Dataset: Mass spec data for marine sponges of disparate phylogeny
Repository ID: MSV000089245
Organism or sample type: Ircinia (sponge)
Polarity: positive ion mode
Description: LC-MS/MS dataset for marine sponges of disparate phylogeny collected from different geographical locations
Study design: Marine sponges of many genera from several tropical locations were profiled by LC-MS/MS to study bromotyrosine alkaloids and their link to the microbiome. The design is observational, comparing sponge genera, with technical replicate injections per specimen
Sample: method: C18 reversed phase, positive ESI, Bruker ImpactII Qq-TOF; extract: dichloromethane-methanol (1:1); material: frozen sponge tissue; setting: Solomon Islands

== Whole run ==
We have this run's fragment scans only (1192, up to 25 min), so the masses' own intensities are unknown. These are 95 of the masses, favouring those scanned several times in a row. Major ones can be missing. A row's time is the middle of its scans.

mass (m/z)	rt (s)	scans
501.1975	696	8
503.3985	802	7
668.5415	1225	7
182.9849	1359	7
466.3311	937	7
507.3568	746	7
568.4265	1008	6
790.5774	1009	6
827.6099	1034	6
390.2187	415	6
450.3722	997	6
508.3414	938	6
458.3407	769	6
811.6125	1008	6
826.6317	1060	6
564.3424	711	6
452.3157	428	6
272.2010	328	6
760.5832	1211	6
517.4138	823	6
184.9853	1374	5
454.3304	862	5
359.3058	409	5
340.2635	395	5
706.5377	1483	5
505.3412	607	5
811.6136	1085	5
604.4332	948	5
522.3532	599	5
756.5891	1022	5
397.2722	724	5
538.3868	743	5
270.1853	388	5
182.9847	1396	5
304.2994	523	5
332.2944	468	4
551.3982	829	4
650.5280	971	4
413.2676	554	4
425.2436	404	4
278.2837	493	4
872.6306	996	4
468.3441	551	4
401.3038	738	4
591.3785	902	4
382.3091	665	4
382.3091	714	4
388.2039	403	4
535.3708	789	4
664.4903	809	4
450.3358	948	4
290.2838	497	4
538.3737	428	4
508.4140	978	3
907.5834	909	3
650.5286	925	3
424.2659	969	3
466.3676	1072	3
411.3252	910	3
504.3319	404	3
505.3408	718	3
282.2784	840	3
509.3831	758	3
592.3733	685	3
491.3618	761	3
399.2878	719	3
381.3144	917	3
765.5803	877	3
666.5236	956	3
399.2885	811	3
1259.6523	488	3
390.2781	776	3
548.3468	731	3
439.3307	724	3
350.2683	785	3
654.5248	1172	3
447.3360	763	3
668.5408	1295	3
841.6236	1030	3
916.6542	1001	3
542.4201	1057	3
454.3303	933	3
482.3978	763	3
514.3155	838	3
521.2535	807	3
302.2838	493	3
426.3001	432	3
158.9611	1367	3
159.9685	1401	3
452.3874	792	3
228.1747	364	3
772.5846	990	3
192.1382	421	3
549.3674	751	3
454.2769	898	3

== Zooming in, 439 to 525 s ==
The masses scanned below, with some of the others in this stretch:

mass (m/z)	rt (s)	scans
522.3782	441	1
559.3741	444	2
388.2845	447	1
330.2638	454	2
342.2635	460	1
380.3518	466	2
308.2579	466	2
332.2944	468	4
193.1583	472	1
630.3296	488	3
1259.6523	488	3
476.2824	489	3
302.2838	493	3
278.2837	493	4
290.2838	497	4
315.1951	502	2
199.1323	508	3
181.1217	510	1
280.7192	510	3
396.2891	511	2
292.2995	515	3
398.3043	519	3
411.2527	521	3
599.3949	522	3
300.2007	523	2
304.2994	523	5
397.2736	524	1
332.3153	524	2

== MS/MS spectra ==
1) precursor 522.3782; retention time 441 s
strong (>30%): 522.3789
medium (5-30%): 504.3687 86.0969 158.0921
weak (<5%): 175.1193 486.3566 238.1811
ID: Tentative composition C30H52NO6+.
Annotated peaks: 522.3789: precursor; 504.3687: C30H50NO5+ loss of H2O; 486.3566: C30H48NO4+ loss of 2 H2O; 86.0969: C5H12N+

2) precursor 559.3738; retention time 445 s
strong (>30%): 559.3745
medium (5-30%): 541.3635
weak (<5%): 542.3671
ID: Tentative composition C32H51N2O6+.
Candidates for C32H50N2O6 [M+H]+, with the chance of each: 12% CC1CC(C)CC(C)C(O)C(C#N)=CC=CCC(C2CCCC2C(=O)N2CCOCC2)OC(=O)CC(O)C(C)C1; 4% CC1(C)CC(C(CC(=O)O)NC(=O)CON=C2C=C3CCC4C(CCC5(C)C4CCC5(C)O)C3(C)CC2)CCO1; 84% other
Annotated peaks: 559.3745: precursor; 541.3635: C32H49N2O5+ loss of H2O

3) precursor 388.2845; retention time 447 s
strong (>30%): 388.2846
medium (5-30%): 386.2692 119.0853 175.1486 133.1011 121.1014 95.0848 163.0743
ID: The ion is C24H38NO3+.
Annotated peaks: 388.2846: precursor; 175.1486: C13H19+; 163.0743: C10H11O2+; 133.1011: C10H13+; 121.1014: C9H13+; 119.0853: C9H11+; 95.0848: C7H11+

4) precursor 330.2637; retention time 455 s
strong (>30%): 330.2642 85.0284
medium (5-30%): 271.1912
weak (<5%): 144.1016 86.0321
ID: Level 3: CAR 11:0 | C18H35NO4 | [M+H]+.
Annotated peaks: 330.2642: precursor; 144.1016: C7H14NO2+; 85.0284: C4H5O2+

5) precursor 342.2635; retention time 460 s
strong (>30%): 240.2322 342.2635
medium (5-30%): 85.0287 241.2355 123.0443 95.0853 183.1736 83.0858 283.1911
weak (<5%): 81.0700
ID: The ion is C19H36NO4+. Likely class: Fatty Acyls.
Annotated peaks: 342.2635: precursor; 240.2322: C15H30NO+; 183.1736: C12H23O+; 123.0443: C7H7O2+; 95.0853: C7H11+; 85.0287: C4H5O2+; 83.0858: C6H11+; 81.0700: C6H9+

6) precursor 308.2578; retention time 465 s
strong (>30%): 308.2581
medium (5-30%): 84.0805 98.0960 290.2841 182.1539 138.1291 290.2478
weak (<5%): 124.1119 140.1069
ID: Ion C19H34NO2+, likely [M+H]+ of C19H33NO2; structure open.
Annotated peaks: 308.2581: precursor; 290.2478: C19H32NO+ loss of H2O; 182.1539: C11H20NO+; 140.1069: C8H14NO+; 124.1119: C8H14N+; 98.0960: C6H12N+; 84.0805: C5H10N+

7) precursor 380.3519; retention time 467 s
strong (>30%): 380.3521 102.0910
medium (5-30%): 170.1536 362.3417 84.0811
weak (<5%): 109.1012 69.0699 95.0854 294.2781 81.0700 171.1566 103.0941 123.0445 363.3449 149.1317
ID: The ion is C24H46NO2+.
Annotated peaks: 380.3521: precursor; 362.3417: C24H44NO+ loss of H2O; 294.2781: C19H36NO+ loss of C5H10O; 170.1536: C10H20NO+; 109.1012: C8H13+; 102.0910: C5H12NO+; 95.0854: C7H11+; 84.0811: C5H10N+; 81.0700: C6H9+; 69.0699: C5H9+

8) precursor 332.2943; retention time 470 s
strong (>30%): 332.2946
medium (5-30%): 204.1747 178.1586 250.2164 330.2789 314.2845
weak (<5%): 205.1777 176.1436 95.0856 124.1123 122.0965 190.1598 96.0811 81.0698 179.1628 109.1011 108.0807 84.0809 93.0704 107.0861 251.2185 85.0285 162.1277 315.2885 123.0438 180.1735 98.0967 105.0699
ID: The ion is C22H38NO+.
Annotated peaks: 332.2946: precursor; 314.2845: C22H36N+ loss of H2O; 250.2164: C16H28NO+ loss of C6H10; 204.1747: C14H22N+; 180.1735: C12H22N+; 178.1586: C12H20N+; 176.1436: C12H18N+; 162.1277: C11H16N+; 124.1123: C8H14N+; 122.0965: C8H12N+; 109.1011: C8H13+; 108.0807: C7H10N+; 107.0861: C8H11+; 105.0699: C8H9+; 98.0967: C6H12N+; 96.0811: C6H10N+; 95.0856: C7H11+; 93.0704: C7H9+; 84.0809: C5H10N+; 81.0698: C6H9+

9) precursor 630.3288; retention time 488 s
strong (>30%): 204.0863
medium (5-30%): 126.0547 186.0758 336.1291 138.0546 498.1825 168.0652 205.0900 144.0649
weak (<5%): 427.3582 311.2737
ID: Small ions: 168.0652 C8H10NO3+, 144.0649 C6H10NO3+, 138.0546 C7H8NO2+, 126.0547 C6H8NO2+.

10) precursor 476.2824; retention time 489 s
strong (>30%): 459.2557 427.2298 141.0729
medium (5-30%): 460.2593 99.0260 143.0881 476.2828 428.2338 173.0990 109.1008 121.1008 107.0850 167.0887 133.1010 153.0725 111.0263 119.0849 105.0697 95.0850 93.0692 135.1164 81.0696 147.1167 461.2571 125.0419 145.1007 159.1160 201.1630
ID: Precursor loses NH3 to 459.2557. Formula candidates: C27H42NO4S+ 0.81. Assuming C27H42NO4S+: peaks explained: 459.2557 C27H39O4S+, 427.2298 C26H35O3S+, 201.1630 C15H21+, 173.0990 C9H17OS+, 167.0887 C10H15S+, 159.1160 C12H15+, 153.0725 C9H13S+, 147.1167 C11H15+, 145.1007 C11H13+, 143.0881 C8H15S+, 141.0729 C8H13S+, 135.1164 C10H15+, 133.1010 C10H13+, 125.0419 C7H9S+, 121.1008 C9H13+, 119.0849 C9H11+, 111.0263 C6H7S+, 109.1008 C8H13+, 107.0850 C8H11+, 105.0697 C8H9+, 99.0260 C5H7S+, 95.0850 C7H11+, 93.0692 C7H9+, 81.0696 C6H9+.

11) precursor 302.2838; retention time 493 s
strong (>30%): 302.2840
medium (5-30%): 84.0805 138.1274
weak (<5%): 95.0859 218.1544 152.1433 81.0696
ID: The ion is C21H36N+. This scan alone may not settle the call.
Annotated peaks: 302.2840: precursor; 152.1433: C10H18N+; 138.1274: C9H16N+; 95.0859: C7H11+; 84.0805: C5H10N+; 81.0696: C6H9+

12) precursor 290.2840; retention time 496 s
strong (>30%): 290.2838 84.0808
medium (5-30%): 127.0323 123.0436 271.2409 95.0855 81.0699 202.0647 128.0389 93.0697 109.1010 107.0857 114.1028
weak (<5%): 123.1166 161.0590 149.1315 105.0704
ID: Tentative composition C20H36N+.
Annotated peaks: 290.2838: precursor; 149.1315: C11H17+; 123.1166: C9H15+; 109.1010: C8H13+; 107.0857: C8H11+; 105.0704: C8H9+; 95.0855: C7H11+; 93.0697: C7H9+; 84.0808: C5H10N+; 81.0699: C6H9+

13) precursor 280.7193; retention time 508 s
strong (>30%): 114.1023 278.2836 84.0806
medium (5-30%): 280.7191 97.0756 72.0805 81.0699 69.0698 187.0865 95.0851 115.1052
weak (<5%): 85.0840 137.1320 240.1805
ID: Small ions: 72.0805 C4H10N+, 69.0698 C5H9+.

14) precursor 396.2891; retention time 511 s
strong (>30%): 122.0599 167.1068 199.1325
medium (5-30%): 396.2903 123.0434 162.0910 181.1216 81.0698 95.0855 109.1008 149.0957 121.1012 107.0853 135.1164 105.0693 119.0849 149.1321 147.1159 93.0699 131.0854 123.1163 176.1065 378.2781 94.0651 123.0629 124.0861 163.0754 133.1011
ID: The ion is C26H38NO2+.
Annotated peaks: 396.2903: precursor; 378.2781: C26H36NO+ loss of H2O; 181.1216: C11H17O2+; 176.1065: C11H14NO+; 167.1068: C10H15O2+; 163.0754: C10H11O2+; 162.0910: C10H12NO+; 149.1321: C11H17+; 149.0957: C10H13O+; 147.1159: C11H15+; 135.1164: C10H15+; 133.1011: C10H13+; 131.0854: C10H11+; 123.1163: C9H15+; 123.0434: C7H7O2+; 122.0599: C7H8NO+; 121.1012: C9H13+; 119.0849: C9H11+; 109.1008: C8H13+; 107.0853: C8H11+; 105.0693: C8H9+; 95.0855: C7H11+; 94.0651: C6H8N+; 93.0699: C7H9+; 81.0698: C6H9+

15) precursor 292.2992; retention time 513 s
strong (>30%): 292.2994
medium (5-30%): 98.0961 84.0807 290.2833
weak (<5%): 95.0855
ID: The ion is C20H38N+.
Annotated peaks: 292.2994: precursor; 98.0961: C6H12N+; 95.0855: C7H11+; 84.0807: C5H10N+

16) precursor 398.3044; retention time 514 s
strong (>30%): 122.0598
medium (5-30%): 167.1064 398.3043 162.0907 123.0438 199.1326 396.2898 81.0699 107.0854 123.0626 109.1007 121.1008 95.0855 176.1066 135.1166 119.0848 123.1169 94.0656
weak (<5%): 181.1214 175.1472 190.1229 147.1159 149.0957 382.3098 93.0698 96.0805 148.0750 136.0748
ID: Ion C26H40NO2+, likely [M+H]+ of C26H39NO2; structure open.
Annotated peaks: 398.3043: precursor; 190.1229: C12H16NO+; 181.1214: C11H17O2+; 176.1066: C11H14NO+; 175.1472: C13H19+; 167.1064: C10H15O2+; 162.0907: C10H12NO+; 149.0957: C10H13O+; 147.1159: C11H15+; 135.1166: C10H15+; 123.1169: C9H15+; 123.0438: C7H7O2+; 122.0598: C7H8NO+; 121.1008: C9H13+; 119.0848: C9H11+; 109.1007: C8H13+; 107.0854: C8H11+; 95.0855: C7H11+; 94.0656: C6H8N+; 93.0698: C7H9+; 81.0699: C6H9+

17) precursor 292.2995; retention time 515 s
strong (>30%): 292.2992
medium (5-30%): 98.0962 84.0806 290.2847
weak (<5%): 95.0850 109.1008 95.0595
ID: The ion is C20H38N+.
Annotated peaks: 292.2992: precursor; 109.1008: C8H13+; 98.0962: C6H12N+; 95.0850: C7H11+; 84.0806: C5H10N+

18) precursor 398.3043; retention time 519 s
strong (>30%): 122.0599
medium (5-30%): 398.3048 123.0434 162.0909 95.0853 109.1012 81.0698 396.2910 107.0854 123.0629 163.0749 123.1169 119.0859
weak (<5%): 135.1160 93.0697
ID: The ion is C26H40NO2+.
Annotated peaks: 398.3048: precursor; 163.0749: C10H11O2+; 162.0909: C10H12NO+; 135.1160: C10H15+; 123.1169: C9H15+; 123.0434: C7H7O2+; 122.0599: C7H8NO+; 119.0859: C9H11+; 109.1012: C8H13+; 107.0854: C8H11+; 95.0853: C7H11+; 93.0697: C7H9+; 81.0698: C6H9+

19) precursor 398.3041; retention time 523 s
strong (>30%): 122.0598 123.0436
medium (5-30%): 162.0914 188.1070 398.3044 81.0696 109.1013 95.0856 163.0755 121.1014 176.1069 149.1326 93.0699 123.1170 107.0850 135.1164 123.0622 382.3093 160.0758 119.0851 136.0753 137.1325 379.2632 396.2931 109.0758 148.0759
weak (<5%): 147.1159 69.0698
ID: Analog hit: a known compound | CC(C)=CCCC(C)=CCCC(C)=CCC=C(C)CCc1cc(O)cc(O)c1O | [M+H]+ | delta -0.9840 | +HN -O. Likely C26H39NO2, observed as [M+H]+. The link is tentative.
Annotated peaks: 398.3044: precursor; 188.1070: C12H14NO+; 176.1069: C11H14NO+; 163.0755: C10H11O2+; 162.0914: C10H12NO+; 160.0758: C10H10NO+; 149.1326: C11H17+; 148.0759: C9H10NO+; 147.1159: C11H15+; 137.1325: C10H17+; 136.0753: C8H10NO+; 135.1164: C10H15+; 123.1170: C9H15+; 123.0436: C7H7O2+; 122.0598: C7H8NO+; 121.1014: C9H13+; 119.0851: C9H11+; 109.1013: C8H13+; 107.0850: C8H11+; 95.0856: C7H11+; 93.0699: C7H9+; 81.0696: C6H9+

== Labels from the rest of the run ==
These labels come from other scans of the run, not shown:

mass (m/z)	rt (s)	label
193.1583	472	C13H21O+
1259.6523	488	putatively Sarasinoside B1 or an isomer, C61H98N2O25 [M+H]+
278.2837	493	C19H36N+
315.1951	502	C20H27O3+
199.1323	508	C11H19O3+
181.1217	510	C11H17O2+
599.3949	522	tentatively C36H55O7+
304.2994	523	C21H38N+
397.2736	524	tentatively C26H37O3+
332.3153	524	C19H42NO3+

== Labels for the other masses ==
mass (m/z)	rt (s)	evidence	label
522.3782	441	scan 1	tentatively C30H52NO6+
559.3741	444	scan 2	tentatively C32H51N2O6+
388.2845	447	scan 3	C24H38NO3+
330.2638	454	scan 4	CAR 11:0, C18H35NO4 [M+H]+
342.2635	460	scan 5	C19H36NO4+
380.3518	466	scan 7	C24H46NO2+
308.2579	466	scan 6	probably C19H33NO2 [M+H]+
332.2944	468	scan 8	C22H38NO+
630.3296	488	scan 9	unassigned
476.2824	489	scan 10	unassigned
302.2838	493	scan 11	probably C21H36N+
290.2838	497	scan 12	tentatively C20H36N+
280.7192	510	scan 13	unassigned
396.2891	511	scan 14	C26H38NO2+
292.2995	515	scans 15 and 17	C20H38N+
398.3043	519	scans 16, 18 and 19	probably C26H39NO2 [M+H]+
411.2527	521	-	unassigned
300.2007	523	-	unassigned